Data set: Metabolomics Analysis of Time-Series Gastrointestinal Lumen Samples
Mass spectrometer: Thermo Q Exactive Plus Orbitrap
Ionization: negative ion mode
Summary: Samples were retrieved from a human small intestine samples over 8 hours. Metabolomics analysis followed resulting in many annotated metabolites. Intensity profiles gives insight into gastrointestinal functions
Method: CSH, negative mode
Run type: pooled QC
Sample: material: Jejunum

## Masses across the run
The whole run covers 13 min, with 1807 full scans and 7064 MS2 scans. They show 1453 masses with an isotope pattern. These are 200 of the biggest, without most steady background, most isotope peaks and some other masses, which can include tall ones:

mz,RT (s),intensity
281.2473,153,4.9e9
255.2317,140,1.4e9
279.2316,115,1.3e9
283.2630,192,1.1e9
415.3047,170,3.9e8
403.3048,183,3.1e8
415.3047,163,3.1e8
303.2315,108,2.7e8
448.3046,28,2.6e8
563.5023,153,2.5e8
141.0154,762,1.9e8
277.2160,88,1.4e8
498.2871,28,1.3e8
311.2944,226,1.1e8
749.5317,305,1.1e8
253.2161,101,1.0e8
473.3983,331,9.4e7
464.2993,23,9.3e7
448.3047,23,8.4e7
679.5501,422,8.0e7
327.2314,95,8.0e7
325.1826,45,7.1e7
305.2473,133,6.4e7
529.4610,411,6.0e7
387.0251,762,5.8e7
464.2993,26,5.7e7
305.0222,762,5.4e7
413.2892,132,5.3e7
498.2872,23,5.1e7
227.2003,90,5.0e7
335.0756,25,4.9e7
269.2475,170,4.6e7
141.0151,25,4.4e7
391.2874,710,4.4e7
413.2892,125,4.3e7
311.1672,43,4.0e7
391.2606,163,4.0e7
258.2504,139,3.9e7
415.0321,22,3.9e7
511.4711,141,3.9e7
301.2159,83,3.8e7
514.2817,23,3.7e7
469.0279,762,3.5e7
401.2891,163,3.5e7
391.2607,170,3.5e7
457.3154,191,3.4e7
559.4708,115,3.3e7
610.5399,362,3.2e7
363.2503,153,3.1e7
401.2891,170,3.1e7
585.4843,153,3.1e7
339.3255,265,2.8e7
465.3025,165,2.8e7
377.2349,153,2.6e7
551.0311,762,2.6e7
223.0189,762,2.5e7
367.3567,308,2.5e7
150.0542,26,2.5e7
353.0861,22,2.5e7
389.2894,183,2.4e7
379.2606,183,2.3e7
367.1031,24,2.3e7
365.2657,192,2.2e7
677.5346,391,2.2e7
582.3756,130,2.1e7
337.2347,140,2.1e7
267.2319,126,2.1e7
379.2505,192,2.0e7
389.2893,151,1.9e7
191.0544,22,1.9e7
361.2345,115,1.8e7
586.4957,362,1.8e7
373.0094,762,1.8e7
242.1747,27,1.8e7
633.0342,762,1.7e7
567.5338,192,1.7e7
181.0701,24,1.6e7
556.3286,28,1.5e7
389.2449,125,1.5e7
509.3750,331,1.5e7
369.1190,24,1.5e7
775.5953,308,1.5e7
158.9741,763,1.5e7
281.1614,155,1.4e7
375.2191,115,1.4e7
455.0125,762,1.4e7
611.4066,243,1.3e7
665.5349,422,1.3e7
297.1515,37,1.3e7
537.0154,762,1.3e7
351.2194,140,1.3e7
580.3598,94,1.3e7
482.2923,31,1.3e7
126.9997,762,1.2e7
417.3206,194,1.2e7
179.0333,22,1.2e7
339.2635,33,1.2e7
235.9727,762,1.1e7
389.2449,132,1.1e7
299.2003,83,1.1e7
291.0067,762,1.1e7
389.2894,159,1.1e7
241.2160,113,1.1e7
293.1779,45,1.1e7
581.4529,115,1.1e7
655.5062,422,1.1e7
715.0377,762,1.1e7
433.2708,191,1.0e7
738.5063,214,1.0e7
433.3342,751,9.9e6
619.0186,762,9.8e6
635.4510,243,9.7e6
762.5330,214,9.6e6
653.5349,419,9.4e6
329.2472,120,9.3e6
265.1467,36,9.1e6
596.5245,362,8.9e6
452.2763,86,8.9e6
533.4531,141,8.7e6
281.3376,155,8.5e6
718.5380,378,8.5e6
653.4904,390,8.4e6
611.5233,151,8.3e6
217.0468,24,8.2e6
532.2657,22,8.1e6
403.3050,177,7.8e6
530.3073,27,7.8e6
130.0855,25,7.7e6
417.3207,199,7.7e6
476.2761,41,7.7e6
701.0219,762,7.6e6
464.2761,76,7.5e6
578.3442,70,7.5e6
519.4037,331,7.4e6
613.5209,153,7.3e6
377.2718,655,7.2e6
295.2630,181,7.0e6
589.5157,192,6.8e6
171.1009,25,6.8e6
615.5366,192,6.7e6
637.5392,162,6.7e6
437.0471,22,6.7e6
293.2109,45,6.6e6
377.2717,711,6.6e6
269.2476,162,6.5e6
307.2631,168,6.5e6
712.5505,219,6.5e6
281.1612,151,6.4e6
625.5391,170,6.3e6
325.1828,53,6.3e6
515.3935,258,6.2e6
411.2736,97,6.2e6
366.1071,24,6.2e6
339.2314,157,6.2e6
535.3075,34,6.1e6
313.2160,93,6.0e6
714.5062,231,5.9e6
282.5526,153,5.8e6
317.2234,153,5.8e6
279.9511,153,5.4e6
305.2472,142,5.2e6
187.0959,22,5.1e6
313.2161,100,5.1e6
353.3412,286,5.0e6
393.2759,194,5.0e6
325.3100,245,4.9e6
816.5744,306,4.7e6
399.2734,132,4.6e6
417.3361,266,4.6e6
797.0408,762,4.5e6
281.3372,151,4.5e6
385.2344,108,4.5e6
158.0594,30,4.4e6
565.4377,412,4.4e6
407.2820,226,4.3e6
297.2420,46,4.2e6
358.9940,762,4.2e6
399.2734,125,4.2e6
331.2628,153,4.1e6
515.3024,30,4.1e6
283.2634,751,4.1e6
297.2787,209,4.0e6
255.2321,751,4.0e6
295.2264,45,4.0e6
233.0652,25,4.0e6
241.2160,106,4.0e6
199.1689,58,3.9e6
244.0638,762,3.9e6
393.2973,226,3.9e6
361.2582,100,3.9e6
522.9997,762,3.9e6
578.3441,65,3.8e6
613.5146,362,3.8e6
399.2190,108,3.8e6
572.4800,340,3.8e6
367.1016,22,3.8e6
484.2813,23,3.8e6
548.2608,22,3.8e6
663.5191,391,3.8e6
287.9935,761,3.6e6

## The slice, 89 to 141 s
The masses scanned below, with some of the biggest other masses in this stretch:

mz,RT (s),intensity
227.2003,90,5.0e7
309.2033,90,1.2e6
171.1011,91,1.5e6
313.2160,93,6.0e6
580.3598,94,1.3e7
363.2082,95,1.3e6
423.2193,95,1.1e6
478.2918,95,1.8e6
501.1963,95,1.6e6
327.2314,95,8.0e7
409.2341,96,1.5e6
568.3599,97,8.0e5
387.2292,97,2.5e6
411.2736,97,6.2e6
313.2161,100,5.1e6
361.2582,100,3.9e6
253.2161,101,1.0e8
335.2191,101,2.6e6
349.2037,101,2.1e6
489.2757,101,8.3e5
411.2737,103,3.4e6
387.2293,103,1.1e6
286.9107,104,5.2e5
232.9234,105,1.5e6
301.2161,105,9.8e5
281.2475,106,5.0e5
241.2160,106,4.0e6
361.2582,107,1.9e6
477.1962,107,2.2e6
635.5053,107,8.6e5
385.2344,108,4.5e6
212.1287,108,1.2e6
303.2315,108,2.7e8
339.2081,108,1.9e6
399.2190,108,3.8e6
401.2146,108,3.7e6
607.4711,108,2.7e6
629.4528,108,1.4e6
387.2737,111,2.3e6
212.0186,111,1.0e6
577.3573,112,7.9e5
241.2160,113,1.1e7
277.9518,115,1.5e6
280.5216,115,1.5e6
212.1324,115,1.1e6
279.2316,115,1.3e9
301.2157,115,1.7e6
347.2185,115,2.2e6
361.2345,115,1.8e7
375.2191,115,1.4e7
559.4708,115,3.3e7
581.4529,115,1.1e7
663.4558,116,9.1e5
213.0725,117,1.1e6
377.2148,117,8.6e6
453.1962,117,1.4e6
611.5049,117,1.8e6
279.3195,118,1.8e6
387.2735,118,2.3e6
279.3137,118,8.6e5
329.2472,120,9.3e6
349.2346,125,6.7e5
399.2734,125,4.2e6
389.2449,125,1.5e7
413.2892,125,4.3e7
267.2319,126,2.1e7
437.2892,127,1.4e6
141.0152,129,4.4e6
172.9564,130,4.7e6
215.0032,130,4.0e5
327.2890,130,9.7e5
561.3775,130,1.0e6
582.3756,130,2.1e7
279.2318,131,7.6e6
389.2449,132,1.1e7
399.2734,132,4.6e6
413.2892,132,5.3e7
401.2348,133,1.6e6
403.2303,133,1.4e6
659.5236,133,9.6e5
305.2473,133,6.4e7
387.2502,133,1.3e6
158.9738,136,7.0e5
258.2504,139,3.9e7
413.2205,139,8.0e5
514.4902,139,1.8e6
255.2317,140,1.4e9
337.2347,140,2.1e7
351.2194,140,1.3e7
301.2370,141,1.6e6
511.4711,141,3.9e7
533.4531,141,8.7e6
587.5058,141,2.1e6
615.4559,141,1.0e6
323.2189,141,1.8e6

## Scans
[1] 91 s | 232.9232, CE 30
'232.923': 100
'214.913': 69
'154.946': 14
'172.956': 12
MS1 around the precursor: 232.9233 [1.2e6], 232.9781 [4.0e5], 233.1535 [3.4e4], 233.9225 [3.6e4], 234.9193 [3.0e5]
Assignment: Likely inorganic or metal-containing ion.

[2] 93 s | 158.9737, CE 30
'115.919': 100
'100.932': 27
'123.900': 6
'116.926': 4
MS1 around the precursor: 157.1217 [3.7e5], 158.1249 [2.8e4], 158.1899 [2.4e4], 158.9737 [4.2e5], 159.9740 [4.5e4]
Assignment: Likely inorganic or metal-containing ion.

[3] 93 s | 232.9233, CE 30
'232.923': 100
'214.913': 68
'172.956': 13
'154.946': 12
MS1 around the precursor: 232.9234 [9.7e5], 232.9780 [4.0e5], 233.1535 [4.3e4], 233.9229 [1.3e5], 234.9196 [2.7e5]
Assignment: Likely inorganic or metal-containing ion.

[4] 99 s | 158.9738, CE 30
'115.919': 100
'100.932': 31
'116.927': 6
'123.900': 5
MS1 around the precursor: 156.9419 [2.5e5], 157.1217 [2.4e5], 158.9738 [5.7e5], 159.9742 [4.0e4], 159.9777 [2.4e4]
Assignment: Likely inorganic or metal-containing ion.

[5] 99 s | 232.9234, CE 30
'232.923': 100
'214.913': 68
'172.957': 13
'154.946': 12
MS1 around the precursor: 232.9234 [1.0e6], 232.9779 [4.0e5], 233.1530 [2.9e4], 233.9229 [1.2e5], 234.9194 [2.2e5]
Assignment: Likely inorganic or metal-containing ion. This scan alone may not settle the call.

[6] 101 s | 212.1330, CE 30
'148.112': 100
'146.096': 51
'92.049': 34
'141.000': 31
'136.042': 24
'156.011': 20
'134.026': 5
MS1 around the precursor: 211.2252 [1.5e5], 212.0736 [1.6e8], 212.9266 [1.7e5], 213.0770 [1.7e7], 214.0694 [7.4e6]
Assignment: Not annotated. The spectrum may be mixed.

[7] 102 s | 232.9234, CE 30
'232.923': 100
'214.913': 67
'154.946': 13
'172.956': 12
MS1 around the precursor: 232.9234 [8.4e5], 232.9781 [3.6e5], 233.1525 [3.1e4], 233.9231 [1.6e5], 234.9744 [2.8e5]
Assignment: Likely inorganic or metal-containing ion.

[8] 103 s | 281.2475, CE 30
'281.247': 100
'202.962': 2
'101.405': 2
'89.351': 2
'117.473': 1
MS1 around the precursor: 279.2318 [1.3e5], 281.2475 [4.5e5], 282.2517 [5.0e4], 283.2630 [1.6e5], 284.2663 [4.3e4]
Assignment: Ion formula probably C18H33O2-. This scan alone may not settle the call.

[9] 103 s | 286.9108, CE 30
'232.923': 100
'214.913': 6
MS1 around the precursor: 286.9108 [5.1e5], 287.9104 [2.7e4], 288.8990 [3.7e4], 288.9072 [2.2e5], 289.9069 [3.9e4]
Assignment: Likely metal adduct ion.

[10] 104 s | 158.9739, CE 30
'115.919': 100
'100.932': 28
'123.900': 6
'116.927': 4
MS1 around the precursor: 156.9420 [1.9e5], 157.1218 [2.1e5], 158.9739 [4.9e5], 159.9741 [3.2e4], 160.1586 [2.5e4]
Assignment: Likely inorganic or metal-containing ion.

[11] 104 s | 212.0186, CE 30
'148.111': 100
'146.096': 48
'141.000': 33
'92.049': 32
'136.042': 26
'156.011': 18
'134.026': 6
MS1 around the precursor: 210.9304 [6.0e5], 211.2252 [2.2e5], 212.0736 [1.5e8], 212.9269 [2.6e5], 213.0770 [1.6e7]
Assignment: No confident match or formula. The spectrum may be mixed.

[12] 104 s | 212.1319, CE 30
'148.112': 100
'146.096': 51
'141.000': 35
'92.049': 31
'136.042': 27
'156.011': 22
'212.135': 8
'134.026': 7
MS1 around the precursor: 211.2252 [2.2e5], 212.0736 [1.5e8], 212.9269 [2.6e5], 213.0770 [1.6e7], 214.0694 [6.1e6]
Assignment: No annotation. The spectrum may be mixed.

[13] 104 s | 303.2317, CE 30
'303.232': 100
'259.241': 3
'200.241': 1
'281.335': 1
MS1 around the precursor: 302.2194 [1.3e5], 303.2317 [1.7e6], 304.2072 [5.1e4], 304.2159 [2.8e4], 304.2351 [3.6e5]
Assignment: C20H31O2-; most likely C20H32O2 as [M-H]-. No structure assigned.
Peaks:
m/z 303.232 precursor
m/z 259.241 C19H31-

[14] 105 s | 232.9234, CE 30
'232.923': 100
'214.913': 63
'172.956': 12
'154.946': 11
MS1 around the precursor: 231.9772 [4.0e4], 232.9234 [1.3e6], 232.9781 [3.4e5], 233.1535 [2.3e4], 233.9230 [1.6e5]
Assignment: Likely inorganic or metal-containing ion.

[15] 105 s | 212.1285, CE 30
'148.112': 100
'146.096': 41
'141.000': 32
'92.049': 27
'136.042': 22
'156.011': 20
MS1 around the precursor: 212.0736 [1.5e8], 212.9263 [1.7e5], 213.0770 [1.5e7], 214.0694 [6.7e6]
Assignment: Losses from the precursor: CH2O2 + H2O to 148.112. The spectrum may be mixed.

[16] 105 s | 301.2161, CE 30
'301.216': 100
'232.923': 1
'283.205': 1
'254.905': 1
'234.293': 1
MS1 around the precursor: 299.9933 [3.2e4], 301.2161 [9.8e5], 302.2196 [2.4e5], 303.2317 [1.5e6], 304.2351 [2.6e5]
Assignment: Ion formula probably C20H29O2-. This scan alone may not settle the call.

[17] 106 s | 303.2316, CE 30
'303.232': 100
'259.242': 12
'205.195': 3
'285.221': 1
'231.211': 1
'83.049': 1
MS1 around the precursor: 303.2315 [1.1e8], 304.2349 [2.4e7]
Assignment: Composition C20H31O2-; not identified further. Likely class: Fatty Acyls.
Peaks:
m/z 303.232 precursor
m/z 285.221 C20H29O-
m/z 259.242 C19H31-
m/z 231.211 C17H27-
m/z 205.195 C15H25-

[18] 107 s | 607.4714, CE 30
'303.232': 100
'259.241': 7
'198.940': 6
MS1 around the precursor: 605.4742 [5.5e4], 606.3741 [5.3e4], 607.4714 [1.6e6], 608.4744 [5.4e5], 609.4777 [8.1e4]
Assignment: Appears at about the same time as scan 13, and the two masses fit one molecule, C20H32O2, as [M-H]- there and [2M-H]- here. So this ion is probably C40H63O4-.
Peaks:
m/z 303.232 C20H31O2-
m/z 259.241 C19H31-

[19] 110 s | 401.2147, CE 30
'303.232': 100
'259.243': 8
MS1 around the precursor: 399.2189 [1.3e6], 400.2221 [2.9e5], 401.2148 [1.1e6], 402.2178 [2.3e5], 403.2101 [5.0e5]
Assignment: Candidate ion formulas, none certain: C24H33O3S-, score 0.19.

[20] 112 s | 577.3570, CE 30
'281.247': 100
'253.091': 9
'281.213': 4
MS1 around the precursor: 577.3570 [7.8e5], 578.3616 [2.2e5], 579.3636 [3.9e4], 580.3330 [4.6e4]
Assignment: Ion formula probably C29H53O11-. This scan alone may not settle the call.
Peaks:
m/z 281.247 C18H33O2-
m/z 253.091 C9H17O8-

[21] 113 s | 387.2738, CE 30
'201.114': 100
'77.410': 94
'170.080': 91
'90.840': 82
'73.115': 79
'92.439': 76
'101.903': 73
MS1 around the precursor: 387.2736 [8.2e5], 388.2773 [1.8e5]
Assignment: Ion formula probably C21H39O6-. Some main peaks are unassigned, so the spectrum may be mixed.

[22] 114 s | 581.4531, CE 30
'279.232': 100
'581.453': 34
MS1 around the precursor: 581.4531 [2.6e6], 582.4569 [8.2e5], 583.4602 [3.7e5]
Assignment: Composition C36H62NaO4-; not identified further. This ion alone may not settle the call.
Peaks:
m/z 581.453 precursor
m/z 279.232 C18H31O2-

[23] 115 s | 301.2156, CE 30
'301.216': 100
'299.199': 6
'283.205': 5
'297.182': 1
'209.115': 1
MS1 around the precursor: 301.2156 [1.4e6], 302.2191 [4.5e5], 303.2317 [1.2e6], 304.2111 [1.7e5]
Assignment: Ion formula probably C20H29O2-. This scan alone may not settle the call.

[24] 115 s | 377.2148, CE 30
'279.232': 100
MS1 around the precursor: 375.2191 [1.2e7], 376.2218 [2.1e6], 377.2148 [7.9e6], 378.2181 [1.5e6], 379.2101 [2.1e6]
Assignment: Candidate ion formulas, none certain: C22H33O3S-, score 0.31.

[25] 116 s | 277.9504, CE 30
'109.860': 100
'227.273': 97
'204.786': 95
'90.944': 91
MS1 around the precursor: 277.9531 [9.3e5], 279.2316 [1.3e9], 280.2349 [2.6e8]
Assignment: Likely inorganic or metal-containing ion.

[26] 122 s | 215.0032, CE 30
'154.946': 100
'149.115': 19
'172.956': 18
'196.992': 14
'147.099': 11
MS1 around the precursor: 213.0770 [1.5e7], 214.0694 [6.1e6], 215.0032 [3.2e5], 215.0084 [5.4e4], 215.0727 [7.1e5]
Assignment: Candidate ion formulas, none certain: C10H9Cl2O-, score 0.75. If right, neutral C10H10Cl2O, [M-H]-. Assuming C10H9Cl2O-: assigned ions: 196.992 C10H7Cl2-, 172.956 C7H3Cl2O-. The spectrum may be mixed.

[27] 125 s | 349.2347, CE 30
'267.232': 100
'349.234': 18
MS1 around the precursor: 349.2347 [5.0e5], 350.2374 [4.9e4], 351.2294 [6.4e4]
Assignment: Ion formula probably C19H34NaO4-. This ion alone may not settle the call.
Peaks:
m/z 349.234 precursor
m/z 267.232 C17H31O2-

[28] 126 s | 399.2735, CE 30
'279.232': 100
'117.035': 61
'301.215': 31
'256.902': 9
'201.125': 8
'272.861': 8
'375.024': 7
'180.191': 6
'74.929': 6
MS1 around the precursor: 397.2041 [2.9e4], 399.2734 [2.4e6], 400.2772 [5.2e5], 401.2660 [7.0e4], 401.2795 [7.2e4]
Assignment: A weak lead: MG 18:2, C21H38O4, [M+HCOO]-.
Peaks:
m/z 301.215 C20H29O2-
m/z 279.232 C18H31O2-
m/z 117.035 C8H5O-

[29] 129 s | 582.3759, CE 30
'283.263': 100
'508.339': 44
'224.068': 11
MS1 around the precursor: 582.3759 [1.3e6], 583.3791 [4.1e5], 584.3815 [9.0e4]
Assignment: LPC 18:0, C26H54NO7P, [M+CH3COO]- (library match). Branching and the place of the chain on the backbone are not determined.
Peaks:
m/z 508.339 C25H51NO7P-
m/z 283.263 C18H35O2-
m/z 224.068 C7H15NO5P-

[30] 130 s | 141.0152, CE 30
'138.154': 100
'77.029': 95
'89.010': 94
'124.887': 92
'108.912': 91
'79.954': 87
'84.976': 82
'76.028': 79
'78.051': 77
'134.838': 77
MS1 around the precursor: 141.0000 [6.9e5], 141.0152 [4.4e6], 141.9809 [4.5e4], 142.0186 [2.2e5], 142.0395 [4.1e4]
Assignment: Likely inorganic or metal-containing ion.

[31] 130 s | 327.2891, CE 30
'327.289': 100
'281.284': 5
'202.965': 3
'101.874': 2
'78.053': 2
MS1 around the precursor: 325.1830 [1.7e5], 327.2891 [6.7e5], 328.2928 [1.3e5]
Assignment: Composition C20H39O3-; not identified further.

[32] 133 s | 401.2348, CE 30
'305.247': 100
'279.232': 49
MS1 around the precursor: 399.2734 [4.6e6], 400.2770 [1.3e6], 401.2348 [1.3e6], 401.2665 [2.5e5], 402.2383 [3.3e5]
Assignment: Candidate ion formulas, none certain: C21H37O5S-, score 0.70. Assuming C21H37O5S-: fragment formulas: 305.247 C20H33O2-, 279.232 C18H31O2-.

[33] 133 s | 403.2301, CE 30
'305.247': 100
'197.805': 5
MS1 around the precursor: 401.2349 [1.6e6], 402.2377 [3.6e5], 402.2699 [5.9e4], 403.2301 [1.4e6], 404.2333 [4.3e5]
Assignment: Candidate ion formulas, none certain: C24H35O3S-, score 0.28.

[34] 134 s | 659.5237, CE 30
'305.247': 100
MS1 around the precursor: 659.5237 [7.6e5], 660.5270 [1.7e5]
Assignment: Ion formula probably C41H71O6-. Likely class: Glycerolipids.
Peaks:
m/z 305.247 C20H33O2-

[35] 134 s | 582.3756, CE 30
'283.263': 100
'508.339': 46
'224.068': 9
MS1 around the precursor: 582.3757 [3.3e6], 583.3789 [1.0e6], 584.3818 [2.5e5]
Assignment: [M+CH3COO]- of LPC 18:0, C26H54NO7P; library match, given at the level the spectrum supports. Belongs to lysophosphatidylcholine.
Peaks:
m/z 508.339 C25H51NO7P-
m/z 283.263 C18H35O2-
m/z 224.068 C7H15NO5P-

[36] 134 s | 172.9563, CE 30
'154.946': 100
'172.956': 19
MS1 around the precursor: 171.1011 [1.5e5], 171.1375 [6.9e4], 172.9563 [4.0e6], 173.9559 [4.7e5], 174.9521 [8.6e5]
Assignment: Composition C7H3Cl2O-; not identified further. May be an in-source fragment.

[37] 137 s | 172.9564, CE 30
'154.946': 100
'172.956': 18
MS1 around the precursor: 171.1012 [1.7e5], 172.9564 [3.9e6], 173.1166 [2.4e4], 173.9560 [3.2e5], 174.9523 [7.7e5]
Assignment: Composition C7H3Cl2O-; not identified further. May be an in-source fragment.

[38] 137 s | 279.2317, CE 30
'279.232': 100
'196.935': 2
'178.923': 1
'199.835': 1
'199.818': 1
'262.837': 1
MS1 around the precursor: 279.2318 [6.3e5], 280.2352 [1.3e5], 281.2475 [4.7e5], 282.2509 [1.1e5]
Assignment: Ion formula probably C18H31O2-.

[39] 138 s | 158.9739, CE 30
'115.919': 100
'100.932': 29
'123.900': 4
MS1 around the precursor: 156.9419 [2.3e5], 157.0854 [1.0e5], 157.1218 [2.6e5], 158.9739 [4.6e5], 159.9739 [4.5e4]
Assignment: Likely inorganic or metal-containing ion.

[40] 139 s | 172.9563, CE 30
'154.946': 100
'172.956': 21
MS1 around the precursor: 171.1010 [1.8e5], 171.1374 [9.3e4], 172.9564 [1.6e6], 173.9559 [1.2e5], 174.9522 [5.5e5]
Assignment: Composition C7H3Cl2O-; not identified further. May be an in-source fragment.

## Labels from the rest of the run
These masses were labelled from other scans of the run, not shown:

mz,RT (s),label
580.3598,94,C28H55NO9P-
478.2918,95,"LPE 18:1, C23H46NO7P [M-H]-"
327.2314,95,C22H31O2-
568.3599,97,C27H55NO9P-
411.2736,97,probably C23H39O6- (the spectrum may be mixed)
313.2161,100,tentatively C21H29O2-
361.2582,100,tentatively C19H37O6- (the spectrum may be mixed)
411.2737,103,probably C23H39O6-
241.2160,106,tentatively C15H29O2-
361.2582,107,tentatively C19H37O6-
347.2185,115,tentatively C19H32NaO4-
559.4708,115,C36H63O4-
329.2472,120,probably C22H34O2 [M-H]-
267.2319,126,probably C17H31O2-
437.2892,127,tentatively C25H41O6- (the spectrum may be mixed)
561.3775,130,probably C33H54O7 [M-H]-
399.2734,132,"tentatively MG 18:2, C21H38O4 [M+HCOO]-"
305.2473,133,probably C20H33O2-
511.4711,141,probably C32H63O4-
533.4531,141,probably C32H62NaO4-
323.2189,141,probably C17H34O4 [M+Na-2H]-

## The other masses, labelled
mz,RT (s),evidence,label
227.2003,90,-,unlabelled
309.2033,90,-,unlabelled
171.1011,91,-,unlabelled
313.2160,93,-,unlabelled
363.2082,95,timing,probably [M+Cl]- of the molecule that gives 327.2314 (C22H32O2)
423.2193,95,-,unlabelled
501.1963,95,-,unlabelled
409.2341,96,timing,probably [M-H+CH3COONa]- of the molecule that gives 327.2314 (C22H32O2)
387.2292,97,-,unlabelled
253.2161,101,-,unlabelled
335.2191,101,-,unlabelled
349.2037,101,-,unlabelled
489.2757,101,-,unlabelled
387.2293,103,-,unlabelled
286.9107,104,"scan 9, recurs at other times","probably a metal adduct ion (perhaps background, or a peak's tail)"
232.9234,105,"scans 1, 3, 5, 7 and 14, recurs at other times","probably an inorganic or metal-containing ion (perhaps background, or a peak's tail)"
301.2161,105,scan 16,tentatively C20H29O2-
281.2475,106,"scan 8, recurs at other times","tentatively C18H33O2- (perhaps background, or a peak's tail)"
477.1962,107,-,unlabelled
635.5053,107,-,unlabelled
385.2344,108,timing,probably [M-H+CH3COONa]- of the molecule that gives 303.2315 (C20H32O2)
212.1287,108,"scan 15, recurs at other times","unlabelled (perhaps background, or a peak's tail)"
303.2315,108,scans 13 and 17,probably C20H32O2 [M-H]-
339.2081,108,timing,probably [M+Cl]- of the molecule that gives 303.2315 (C20H32O2)
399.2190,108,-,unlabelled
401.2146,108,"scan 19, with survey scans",probably an isotope peak of 399.2190
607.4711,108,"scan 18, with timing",probably [2M-H]- of the molecule that gives 303.2315 (C20H32O2)
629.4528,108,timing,probably [2M+Na-2H]- of the molecule that gives 303.2315 (C20H32O2)
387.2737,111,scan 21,tentatively C21H39O6- (the spectrum may be mixed)
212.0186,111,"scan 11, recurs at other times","unlabelled (perhaps background, or a peak's tail)"
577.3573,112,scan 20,tentatively C29H53O11-
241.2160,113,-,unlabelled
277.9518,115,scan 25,probably an inorganic or metal-containing ion
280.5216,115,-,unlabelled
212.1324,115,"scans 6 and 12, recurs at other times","unlabelled (perhaps background, or a peak's tail)"
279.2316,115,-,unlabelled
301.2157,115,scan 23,tentatively C20H29O2-
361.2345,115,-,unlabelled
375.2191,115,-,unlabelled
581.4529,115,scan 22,probably C36H62NaO4-
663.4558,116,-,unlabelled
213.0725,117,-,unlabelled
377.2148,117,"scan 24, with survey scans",probably an isotope peak of 375.2191
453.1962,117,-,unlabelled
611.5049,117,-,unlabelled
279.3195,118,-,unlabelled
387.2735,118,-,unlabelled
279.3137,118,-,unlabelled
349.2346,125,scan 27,tentatively C19H34NaO4-
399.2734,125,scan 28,"tentatively MG 18:2, C21H38O4 [M+HCOO]-"
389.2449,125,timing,probably [M+Cl]- of the molecule that gives 399.2734 (tentatively MG 18:2)
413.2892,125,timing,probably [M+CH3COO]- of the molecule that gives 399.2734 (tentatively MG 18:2)
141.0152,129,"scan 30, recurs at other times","probably an inorganic or metal-containing ion (perhaps background, or a peak's tail)"
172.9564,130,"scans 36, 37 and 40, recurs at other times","probably C7H3Cl2O- (perhaps background, or a peak's tail)"
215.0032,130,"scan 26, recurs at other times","unlabelled (perhaps background, or a peak's tail)"
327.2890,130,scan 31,probably C20H39O3-
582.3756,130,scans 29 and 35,"putatively LPC 18:0, C26H54NO7P [M+CH3COO]-"
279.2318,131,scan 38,tentatively C18H31O2-
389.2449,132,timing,probably [M+Cl]- of the molecule that gives 399.2734 (tentatively MG 18:2)
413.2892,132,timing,probably [M+CH3COO]- of the molecule that gives 399.2734 (tentatively MG 18:2)
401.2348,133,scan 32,unlabelled
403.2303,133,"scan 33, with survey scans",probably an isotope peak of 401.2348
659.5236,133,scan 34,tentatively C41H71O6-
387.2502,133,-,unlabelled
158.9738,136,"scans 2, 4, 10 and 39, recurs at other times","probably an inorganic or metal-containing ion (perhaps background, or a peak's tail)"
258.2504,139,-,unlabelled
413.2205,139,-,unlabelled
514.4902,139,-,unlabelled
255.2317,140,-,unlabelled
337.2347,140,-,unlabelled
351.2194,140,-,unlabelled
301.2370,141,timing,probably [M-H]- of the molecule that gives 323.2189 (C17H34O4)
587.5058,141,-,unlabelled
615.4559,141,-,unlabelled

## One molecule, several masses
- At 95 s, 3 masses probably come from one molecule, C22H32O2: 327.2314 [M-H]-, 363.2082 [M+Cl]- and 409.2341 [M-H+CH3COONa]-.
- At 108 s, 5 masses probably come from one molecule, C20H32O2: 303.2315 [M-H]-, 339.2081 [M+Cl]-, 385.2344 [M-H+CH3COONa]-, 607.4711 [2M-H]- and 629.4528 [2M+Na-2H]-.
- At 125 s, 3 masses probably come from one molecule, tentatively MG 18:2 (C21H38O4): 399.2734 [M+HCOO]-, 413.2892 [M+CH3COO]- and 389.2449 [M+Cl]-.
- At 132 s, 3 masses probably come from one molecule, tentatively MG 18:2 (C21H38O4): 399.2734 [M+HCOO]-, 413.2892 [M+CH3COO]- and 389.2449 [M+Cl]-.
- At 141 s, 2 masses probably come from one molecule, C17H34O4: 323.2189 [M+Na-2H]- and 301.2370 [M-H]-.